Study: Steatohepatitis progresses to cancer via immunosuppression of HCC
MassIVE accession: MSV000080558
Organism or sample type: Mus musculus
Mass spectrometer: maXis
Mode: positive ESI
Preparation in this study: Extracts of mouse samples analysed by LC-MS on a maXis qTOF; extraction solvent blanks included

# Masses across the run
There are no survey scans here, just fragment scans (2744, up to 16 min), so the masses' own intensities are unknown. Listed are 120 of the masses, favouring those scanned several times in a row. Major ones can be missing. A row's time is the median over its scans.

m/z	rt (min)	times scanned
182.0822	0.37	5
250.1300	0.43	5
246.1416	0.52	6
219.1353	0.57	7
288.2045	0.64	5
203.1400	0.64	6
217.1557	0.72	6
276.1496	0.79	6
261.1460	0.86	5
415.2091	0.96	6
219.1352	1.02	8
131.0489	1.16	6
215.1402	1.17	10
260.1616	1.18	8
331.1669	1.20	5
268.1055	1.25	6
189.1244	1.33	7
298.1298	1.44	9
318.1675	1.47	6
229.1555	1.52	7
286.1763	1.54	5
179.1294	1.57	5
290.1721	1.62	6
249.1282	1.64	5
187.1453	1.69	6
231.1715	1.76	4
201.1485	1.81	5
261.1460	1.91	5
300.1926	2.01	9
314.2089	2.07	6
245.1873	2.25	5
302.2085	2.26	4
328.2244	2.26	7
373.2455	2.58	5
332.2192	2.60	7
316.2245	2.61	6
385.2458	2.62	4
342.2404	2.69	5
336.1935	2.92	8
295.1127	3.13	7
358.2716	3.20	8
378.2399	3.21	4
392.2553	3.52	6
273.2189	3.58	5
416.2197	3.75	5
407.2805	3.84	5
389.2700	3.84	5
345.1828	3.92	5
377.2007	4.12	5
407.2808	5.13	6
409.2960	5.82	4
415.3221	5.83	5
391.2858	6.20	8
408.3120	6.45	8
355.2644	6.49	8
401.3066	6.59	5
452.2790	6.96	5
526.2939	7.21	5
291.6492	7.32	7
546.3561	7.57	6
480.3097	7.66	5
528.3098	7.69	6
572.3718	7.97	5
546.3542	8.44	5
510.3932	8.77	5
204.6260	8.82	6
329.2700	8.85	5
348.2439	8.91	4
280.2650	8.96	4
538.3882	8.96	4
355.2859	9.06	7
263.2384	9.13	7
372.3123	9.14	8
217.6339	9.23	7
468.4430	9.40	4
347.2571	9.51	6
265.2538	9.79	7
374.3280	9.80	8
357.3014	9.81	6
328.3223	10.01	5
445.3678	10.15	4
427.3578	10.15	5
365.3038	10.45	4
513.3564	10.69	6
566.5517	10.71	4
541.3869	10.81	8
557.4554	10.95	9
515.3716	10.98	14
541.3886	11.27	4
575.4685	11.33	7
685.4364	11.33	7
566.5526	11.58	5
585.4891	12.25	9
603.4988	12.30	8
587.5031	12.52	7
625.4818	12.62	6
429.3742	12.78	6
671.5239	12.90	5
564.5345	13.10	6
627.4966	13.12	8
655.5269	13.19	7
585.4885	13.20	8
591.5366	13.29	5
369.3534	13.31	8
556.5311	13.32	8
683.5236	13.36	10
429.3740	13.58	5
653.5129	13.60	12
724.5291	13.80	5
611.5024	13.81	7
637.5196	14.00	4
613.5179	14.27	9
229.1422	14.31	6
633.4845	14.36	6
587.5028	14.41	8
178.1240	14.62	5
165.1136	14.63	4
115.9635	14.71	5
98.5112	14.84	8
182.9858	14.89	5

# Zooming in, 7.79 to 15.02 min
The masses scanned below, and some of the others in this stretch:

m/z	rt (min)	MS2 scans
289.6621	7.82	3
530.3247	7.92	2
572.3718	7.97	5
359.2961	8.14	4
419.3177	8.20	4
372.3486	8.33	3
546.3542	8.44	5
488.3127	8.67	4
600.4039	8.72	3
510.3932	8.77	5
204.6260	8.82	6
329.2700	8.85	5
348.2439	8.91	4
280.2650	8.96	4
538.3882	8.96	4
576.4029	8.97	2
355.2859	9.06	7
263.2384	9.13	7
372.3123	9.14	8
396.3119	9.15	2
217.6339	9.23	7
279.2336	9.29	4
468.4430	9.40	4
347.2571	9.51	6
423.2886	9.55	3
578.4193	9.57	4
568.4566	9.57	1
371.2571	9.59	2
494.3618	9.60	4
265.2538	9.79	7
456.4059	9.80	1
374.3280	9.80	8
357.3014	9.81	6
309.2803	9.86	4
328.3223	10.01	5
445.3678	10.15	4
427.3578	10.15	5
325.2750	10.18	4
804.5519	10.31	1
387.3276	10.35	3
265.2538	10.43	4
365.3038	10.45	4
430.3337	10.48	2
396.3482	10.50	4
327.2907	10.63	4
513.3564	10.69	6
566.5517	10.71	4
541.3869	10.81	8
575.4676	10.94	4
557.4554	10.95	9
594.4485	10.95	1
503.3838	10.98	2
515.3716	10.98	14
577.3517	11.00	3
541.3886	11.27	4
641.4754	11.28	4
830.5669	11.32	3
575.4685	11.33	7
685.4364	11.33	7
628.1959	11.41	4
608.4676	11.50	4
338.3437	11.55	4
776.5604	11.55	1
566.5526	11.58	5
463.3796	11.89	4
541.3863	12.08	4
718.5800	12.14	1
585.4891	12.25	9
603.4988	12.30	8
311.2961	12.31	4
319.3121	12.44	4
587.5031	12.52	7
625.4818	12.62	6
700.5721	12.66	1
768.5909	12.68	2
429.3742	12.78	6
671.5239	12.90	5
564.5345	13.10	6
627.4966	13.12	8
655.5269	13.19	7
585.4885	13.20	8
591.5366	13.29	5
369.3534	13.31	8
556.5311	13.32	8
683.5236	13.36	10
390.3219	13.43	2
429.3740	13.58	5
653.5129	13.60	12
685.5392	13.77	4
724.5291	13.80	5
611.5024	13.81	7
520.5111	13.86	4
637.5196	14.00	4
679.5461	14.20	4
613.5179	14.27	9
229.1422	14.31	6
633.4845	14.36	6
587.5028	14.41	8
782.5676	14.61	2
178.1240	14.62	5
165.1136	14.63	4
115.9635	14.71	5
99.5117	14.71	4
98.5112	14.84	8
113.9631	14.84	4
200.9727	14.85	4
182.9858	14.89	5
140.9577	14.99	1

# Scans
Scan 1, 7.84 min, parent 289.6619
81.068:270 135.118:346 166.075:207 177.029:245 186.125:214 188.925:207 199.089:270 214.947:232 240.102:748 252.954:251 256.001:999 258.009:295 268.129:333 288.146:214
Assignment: Unassigned.

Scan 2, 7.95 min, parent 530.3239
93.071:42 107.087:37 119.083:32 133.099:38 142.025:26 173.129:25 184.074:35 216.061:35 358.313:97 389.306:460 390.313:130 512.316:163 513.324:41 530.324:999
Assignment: Ion formula C27H49NO7P+; adduct and structure open.
Peak formulas, by exact mass: 93.071 C7H9+; 107.087 C8H11+; 142.025 C2H9NO4P+; 184.074 C5H15NO4P+; 389.306 C25H41O3+; 390.313 C21H45NO3P+; 512.316 C27H47NO6P+ (loss of H2O); 530.324 precursor

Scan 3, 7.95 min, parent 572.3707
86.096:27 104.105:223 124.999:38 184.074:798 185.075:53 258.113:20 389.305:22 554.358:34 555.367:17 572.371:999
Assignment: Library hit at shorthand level: LPC 22:4 | C30H54NO7P | [M+H]+.
Peak formulas, by exact mass: 124.999 C2H6O4P+; 184.074 C5H15NO4P+; 258.113 C15H16NO3+; 389.305 C25H41O3+; 554.358 C30H53NO6P+ (loss of H2O); 572.371 precursor

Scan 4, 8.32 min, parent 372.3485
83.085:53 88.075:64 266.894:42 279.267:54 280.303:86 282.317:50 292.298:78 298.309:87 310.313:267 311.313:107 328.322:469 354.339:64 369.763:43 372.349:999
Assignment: Ion formula C22H46NO3+; adduct and structure open.
Peak formulas, by exact mass: 83.085 C6H11+; 88.075 C4H10NO+; 279.267 C19H35O+; 282.317 C19H40N+ (loss of C3H6O3); 292.298 C20H38N+; 298.309 C19H40NO+ (loss of C3H6O2); 328.322 C20H42NO2+ (loss of C2H4O); 372.349 precursor

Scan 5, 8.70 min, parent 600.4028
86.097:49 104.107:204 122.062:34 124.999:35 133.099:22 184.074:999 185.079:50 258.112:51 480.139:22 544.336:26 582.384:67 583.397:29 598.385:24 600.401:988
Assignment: lysophosphatidylcholine; LPC 24:4; C32H58NO7P; [M+H]+.
Peak formulas, by exact mass: 86.097 C5H12N+; 104.107 C5H14NO+; 184.074 C5H15NO4P+; 258.112 C15H16NO3+; 600.401 precursor

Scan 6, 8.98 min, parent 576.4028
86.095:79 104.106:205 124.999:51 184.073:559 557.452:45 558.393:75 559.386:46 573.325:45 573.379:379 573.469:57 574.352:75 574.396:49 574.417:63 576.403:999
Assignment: LPC 22:2, C30H58NO7P, [M+H]+; lysophosphatidylcholine by its class-specific fragments.
Peak formulas, by exact mass: 104.106 C5H14NO+; 124.999 C2H6O4P+; 184.073 C5H15NO4P+; 558.393 C30H57NO6P+ (loss of H2O); 576.403 precursor

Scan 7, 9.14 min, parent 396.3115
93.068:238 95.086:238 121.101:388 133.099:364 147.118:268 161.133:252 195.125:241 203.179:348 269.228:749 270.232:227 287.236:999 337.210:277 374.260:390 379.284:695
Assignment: Ion formula C23H42NO4+; adduct and structure open.
Peak formulas, by exact mass: 95.086 C7H11+; 121.101 C9H13+; 161.133 C12H17+; 195.125 C11H17NO2+•; 203.179 C15H23+; 269.228 C20H29+; 287.236 C20H31O+; 379.284 C23H39O4+ (loss of NH3)

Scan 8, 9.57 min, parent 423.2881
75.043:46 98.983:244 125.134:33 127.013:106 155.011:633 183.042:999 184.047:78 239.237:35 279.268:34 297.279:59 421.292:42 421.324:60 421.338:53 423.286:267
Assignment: Tentative composition C21H44O6P+. A better scan would help confirm this.
Peak formulas, by exact mass: 155.011 C3H8O5P+; 183.042 C5H12O5P+; 297.279 C19H37O2+; 423.286 precursor

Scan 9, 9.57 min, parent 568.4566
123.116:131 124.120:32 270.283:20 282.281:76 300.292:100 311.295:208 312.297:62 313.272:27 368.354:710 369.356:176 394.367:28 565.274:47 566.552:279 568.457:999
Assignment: Likely formula C33H61NO6 ([M+H]+, ion C33H62NO6+).
Candidates for C33H61NO6 [M+H]+, with the chance of each: CCCCCCCCCCCCCCCCCC(=O)OCCN1C(C)(C)CC(OC(=O)CCC(=O)O)CC1(C)C (in silico), p=0.21; not listed, p=0.79
Peak formulas, by exact mass: 123.116 C9H15+; 282.281 C18H36NO+; 300.292 C18H38NO2+; 311.295 C20H39O2+; 368.354 C23H46NO2+; 568.457 precursor

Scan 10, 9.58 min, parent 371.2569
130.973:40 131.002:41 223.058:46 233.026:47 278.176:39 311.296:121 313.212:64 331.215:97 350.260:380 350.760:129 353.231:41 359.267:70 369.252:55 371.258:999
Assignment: Tentative composition C22H36NaO3+. Another ion of the same compound would help confirm this.

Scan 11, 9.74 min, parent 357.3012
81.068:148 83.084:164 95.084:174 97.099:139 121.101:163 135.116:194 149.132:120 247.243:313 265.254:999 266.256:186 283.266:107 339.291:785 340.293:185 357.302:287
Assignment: Ion formula C21H41O4+; adduct and structure open.
Peak formulas, by exact mass: 121.101 C9H13+; 135.116 C10H15+; 149.132 C11H17+; 247.243 C18H31+; 265.254 C18H33O+ (loss of C3H8O3); 339.291 C21H39O3+ (loss of H2O); 357.302 precursor

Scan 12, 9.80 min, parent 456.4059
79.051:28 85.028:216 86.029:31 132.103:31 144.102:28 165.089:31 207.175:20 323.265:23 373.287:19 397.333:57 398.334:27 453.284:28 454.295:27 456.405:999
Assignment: Level 3: CAR 20:0 | C27H53NO4 | [M+H]+.
Peak formulas, by exact mass: 85.028 C4H5O2+; 144.102 C7H14NO2+; 207.175 C14H23O+; 397.333 C24H45O4+ (loss of C3H9N); 456.405 precursor

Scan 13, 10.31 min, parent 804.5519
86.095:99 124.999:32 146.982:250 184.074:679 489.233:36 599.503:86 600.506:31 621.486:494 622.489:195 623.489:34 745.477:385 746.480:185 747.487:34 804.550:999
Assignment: Ion formula C44H80NNaO8P+; adduct and structure open.
Peak formulas, by exact mass: 86.095 C5H12N+; 146.982 C2H5NaO4P+; 745.477 C41H71NaO8P+ (loss of C3H9N); 804.550 precursor

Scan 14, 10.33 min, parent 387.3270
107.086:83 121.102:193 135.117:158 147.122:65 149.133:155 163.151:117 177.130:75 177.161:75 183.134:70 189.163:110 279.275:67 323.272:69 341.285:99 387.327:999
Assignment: Ion formula C26H43O2+; adduct and structure open.
Candidates, with the chance of each: Dihomolithocholic acid, CC(CCCCC(=O)O)C1CCC2C3CCC4CC(O)CCC4(C)C3CCC12C as [M+H-H2O]+, p=0.19; COC(=O)CCC(C)C1CCC2C3CCC4CC(C)CCC4(C)C3=CCC12C as [M+H]+, p=0.15; C=C1CCC2(C)C(CCC3C2CCC2(C)C(C(C)CCC(=O)OC)CCC32)C1 as [M+H]+, p=0.10; COC(=O)CCC(C)C1CCC2C3CC=C4CC(C)CCC4(C)C3CCC12C as [M+H]+, p=0.07; CCC(=O)CCC(C)C1CCC2C3CC=C4CC(O)CCC4(C)C3CCC12C as [M+H]+, p=0.04; not listed, p=0.45
Peak formulas, by exact mass: 107.086 C8H11+; 121.102 C9H13+; 135.117 C10H15+; 149.133 C11H17+; 189.163 C14H21+; 323.272 C24H35+; 341.285 C24H37O+ (loss of C2H6O); 387.327 precursor

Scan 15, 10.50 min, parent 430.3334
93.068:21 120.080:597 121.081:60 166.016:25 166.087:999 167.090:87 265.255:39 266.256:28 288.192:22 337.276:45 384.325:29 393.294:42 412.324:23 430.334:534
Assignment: Likely formula C27H43NO3 ([M+H]+, ion C27H44NO3+).
Peak formulas, by exact mass: 120.080 C8H10N+; 166.087 C9H12NO2+

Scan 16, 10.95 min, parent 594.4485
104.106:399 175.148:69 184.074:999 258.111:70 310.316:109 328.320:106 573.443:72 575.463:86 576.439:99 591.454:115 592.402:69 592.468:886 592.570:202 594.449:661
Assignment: Lipid: LPC 23:0 (C31H64NO7P, [M+H]+).
Peak formulas, by exact mass: 104.106 C5H14NO+; 175.148 C13H19+; 184.074 C5H15NO4P+; 328.320 C20H42NO2+; 576.439 C31H63NO6P+ (loss of H2O); 594.449 precursor

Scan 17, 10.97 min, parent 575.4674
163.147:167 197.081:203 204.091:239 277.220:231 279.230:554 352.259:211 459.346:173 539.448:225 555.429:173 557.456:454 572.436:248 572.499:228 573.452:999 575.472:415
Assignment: Tentative composition C36H63O5+.

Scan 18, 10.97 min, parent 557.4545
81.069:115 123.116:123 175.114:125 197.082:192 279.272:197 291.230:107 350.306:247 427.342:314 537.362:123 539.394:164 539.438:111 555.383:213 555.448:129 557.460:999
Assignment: Tentative composition C36H61O4+. A better scan would help confirm this.

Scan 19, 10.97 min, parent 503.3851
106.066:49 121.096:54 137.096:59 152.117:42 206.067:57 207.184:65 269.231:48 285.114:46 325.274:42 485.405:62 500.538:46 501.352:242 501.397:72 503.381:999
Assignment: Fragments with one fitting formula: 121.096 C4H13N2O2+, 106.066 C7H8N+.

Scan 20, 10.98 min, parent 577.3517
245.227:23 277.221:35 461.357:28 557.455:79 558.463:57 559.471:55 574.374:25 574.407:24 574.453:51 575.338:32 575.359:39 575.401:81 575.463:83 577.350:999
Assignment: Ion formula C34H50NaO6+; adduct and structure open. Another ion of the same compound would help confirm this.

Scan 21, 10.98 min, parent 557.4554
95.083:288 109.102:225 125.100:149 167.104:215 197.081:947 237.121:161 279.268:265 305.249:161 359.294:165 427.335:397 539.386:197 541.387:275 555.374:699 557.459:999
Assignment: Tentative composition C36H61O4+. A better scan would help confirm this.

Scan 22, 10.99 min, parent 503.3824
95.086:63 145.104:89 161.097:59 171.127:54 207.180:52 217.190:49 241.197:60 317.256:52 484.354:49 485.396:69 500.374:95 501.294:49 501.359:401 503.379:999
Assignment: Fragments with one fitting formula: 95.086 C7H11+.

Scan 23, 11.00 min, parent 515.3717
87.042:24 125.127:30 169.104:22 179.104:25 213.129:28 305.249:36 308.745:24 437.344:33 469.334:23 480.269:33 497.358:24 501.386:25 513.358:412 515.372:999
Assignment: Tentative composition C30H52NaO5+. A better scan would help confirm this.

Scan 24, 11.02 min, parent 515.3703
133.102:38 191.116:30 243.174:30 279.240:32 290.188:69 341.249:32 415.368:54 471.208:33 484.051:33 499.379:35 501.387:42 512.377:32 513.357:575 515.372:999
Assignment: Tentative composition C30H52NaO5+. A better scan would help confirm this.

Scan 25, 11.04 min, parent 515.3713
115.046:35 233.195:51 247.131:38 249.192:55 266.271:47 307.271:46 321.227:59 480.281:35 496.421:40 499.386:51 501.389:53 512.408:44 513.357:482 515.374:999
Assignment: Tentative composition C30H52NaO5+. A better scan would help confirm this.

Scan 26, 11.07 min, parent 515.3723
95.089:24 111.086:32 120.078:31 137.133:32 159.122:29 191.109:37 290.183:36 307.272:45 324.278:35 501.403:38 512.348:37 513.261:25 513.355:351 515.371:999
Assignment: Tentative composition C30H52NaO5+. A better scan would help confirm this.

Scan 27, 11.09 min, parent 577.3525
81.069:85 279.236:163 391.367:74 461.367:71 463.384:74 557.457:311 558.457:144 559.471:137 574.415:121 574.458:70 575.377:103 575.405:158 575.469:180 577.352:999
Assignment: Tentative composition C34H50NaO6+. Another ion of the same compound would help confirm this. Some main peaks are unassigned, so the spectrum may be mixed.

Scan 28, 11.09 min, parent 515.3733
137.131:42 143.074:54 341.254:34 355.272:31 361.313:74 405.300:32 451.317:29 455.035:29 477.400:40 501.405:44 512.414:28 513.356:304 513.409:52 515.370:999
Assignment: Tentative composition C30H52NaO5+. A better scan would help confirm this.

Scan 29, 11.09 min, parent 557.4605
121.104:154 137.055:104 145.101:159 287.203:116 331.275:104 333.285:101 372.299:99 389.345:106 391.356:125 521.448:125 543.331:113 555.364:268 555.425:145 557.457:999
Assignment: Tentative composition C36H61O4+. A better scan would help confirm this.

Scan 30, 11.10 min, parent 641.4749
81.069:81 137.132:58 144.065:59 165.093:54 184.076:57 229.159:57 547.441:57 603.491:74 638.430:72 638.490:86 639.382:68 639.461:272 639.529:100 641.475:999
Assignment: Tentative composition C40H65O6+. A better scan would help confirm this.

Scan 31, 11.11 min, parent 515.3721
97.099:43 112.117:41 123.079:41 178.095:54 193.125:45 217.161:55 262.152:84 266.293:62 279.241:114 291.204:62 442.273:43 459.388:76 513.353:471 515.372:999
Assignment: Tentative composition C30H52NaO5+. A better scan would help confirm this.

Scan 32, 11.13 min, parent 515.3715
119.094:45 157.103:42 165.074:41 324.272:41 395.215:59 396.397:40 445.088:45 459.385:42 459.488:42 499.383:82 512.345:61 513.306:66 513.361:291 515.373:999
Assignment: Tentative composition C30H52NaO5+. A better scan would help confirm this.

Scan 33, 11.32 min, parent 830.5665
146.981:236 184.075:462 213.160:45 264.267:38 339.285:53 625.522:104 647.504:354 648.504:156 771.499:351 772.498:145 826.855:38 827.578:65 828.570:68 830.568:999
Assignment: Ion formula C46H82NNaO8P+; adduct and structure open. Class: Glycerophospholipids.
Peak formulas, by exact mass: 146.981 C2H5NaO4P+; 339.285 C19H40NaO3+; 772.498 C43H74NaO8P+•; 830.568 precursor

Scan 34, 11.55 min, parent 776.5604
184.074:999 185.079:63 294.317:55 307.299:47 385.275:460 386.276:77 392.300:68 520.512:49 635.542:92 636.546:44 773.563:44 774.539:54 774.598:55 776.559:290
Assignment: Ion formula C45H79NO7P+; adduct and structure open.
Peak formulas, by exact mass: 184.074 C5H15NO4P+; 294.317 C20H40N+; 307.299 C21H39O+; 385.275 C25H37O3+; 635.542 C43H71O3+; 776.559 precursor

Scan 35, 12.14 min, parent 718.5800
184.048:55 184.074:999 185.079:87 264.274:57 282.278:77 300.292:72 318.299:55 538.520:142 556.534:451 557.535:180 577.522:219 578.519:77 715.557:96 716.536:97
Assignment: ether phosphatidylcholine; PC O-32:1; C40H80NO7P; [M+H]+.
Peak formulas, by exact mass: 184.074 C5H15NO4P+; 282.278 C18H36NO+; 318.299 C18H40NO3+; 538.520 C34H68NO3+; 577.522 C37H69O4+

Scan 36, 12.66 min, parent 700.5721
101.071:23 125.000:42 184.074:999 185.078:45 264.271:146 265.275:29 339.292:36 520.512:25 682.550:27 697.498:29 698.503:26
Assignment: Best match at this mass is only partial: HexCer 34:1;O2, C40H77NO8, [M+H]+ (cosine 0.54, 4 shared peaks).

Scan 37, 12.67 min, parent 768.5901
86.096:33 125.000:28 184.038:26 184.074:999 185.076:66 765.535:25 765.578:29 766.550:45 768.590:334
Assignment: Level 3: PC O-36:4 | C44H82NO7P | [M+H]+.
Peak formulas, by exact mass: 184.074 C5H15NO4P+; 768.590 precursor

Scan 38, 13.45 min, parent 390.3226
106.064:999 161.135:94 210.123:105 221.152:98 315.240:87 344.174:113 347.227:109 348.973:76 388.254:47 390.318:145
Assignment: Tentative formulas, best first: C21H44NO5+, score 0.33.

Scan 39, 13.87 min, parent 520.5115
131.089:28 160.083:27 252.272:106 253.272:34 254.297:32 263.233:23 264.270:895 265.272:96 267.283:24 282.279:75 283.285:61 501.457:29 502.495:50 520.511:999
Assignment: Lipid: Cer 18:1;O2/16:0 (C34H67NO3, [M+H-H2O]+).
Peak formulas, by exact mass: 264.270 C18H34N+; 282.279 C18H36NO+; 502.495 C34H64NO+ (loss of H2O); 520.511 precursor

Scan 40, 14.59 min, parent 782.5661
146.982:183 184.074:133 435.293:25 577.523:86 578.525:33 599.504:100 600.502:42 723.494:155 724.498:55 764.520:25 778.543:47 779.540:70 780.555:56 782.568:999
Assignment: Likely formula C42H82NO8P ([M+Na]+, ion C42H82NNaO8P+).
Peak formulas, by exact mass: 146.982 C2H5NaO4P+; 723.494 C39H73NaO8P+ (loss of C3H9N); 782.568 precursor

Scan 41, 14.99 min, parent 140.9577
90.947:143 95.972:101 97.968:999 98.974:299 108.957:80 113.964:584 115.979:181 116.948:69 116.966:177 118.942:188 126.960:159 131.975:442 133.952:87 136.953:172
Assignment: Likely inorganic or metal-containing ion. A better scan would help confirm this.

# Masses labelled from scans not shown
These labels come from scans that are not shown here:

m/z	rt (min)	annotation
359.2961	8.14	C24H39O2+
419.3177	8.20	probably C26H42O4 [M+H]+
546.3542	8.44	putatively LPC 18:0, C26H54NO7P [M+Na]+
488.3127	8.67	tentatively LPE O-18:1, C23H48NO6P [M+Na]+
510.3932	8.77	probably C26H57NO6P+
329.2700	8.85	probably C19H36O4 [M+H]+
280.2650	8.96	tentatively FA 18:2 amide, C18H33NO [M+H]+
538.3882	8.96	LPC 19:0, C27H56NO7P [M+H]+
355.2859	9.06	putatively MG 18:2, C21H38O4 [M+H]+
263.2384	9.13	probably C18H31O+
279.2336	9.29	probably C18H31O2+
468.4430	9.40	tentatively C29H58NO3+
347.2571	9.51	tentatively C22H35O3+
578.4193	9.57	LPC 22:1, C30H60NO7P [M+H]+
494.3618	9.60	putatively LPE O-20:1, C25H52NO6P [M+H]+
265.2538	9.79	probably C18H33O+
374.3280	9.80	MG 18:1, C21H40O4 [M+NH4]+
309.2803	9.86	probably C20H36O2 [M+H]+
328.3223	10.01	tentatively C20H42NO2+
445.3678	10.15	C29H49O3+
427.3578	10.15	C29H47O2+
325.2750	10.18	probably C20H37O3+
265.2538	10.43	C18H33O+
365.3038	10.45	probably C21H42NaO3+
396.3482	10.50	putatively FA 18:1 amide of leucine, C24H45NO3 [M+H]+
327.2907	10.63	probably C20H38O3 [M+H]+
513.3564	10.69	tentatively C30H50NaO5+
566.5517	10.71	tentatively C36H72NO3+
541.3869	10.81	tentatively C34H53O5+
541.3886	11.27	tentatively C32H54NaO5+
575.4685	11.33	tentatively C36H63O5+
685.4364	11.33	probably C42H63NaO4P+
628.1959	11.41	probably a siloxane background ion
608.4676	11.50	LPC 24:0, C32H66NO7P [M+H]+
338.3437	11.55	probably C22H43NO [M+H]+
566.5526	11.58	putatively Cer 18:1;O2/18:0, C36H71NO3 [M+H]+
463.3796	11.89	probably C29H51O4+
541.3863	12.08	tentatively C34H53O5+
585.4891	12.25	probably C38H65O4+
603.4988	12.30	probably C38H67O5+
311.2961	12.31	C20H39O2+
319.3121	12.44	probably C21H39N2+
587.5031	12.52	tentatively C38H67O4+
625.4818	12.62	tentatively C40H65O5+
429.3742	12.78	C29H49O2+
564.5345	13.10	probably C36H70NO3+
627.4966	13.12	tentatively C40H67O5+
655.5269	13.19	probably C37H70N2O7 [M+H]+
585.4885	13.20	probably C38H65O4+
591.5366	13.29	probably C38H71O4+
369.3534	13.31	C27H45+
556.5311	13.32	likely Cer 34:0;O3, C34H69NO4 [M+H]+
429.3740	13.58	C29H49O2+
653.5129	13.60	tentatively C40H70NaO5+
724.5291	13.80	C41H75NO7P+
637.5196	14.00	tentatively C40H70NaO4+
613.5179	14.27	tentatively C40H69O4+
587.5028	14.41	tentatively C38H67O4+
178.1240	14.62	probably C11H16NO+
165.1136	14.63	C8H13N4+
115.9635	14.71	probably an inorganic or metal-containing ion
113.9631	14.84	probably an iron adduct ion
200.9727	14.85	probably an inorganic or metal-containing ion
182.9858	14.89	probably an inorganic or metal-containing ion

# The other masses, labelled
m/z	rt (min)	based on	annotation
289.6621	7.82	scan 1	unassigned
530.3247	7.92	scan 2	C27H49NO7P+
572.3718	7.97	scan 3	putatively LPC 22:4, C30H54NO7P [M+H]+
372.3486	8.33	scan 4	C22H46NO3+
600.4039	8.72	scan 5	LPC 24:4, C32H58NO7P [M+H]+
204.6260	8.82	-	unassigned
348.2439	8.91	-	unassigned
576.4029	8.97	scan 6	LPC 22:2, C30H58NO7P [M+H]+
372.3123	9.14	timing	probably [M+NH4]+ of the molecule that gives 355.2859 (putatively MG 18:2)
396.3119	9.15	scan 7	C23H42NO4+
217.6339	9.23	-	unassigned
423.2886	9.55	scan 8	tentatively C21H44O6P+
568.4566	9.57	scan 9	probably C33H61NO6 [M+H]+
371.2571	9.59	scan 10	tentatively C22H36NaO3+
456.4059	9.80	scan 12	CAR 20:0, C27H53NO4 [M+H]+
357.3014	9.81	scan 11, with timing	probably [M+H]+ of the molecule that gives 374.3280 (MG 18:1)
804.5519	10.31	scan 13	C44H80NNaO8P+
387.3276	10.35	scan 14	C26H43O2+
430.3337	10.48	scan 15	probably C27H43NO3 [M+H]+
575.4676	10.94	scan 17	tentatively C36H63O5+
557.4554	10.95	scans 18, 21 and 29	tentatively C36H61O4+
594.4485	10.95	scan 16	LPC 23:0, C31H64NO7P [M+H]+
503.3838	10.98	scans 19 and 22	unassigned
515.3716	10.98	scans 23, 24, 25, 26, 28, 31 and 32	tentatively C30H52NaO5+
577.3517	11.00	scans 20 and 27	probably C34H50NaO6+
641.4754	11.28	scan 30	tentatively C40H65O6+
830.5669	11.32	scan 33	C46H82NNaO8P+
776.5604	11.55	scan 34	C45H79NO7P+
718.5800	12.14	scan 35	PC O-32:1, C40H80NO7P [M+H]+
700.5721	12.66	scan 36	unassigned
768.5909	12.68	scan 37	PC O-36:4, C44H82NO7P [M+H]+
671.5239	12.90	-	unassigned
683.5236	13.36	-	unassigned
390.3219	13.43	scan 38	unassigned
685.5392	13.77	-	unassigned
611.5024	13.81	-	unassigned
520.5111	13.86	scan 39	Cer 18:1;O2/16:0, C34H67NO3 [M+H-H2O]+
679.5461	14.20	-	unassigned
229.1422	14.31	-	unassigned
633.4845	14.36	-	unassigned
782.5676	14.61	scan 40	probably C42H82NO8P [M+Na]+
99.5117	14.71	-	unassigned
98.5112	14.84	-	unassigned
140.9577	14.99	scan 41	probably an inorganic or metal-containing ion

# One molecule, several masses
- At 9.06 min, 2 masses probably come from one molecule, putatively MG 18:2 (C21H38O4): 355.2859 [M+H]+ and 372.3123 [M+NH4]+.
- At 9.80 min, 2 masses probably come from one molecule, MG 18:1 (C21H40O4): 374.3280 [M+NH4]+ and 357.3014 [M+H]+.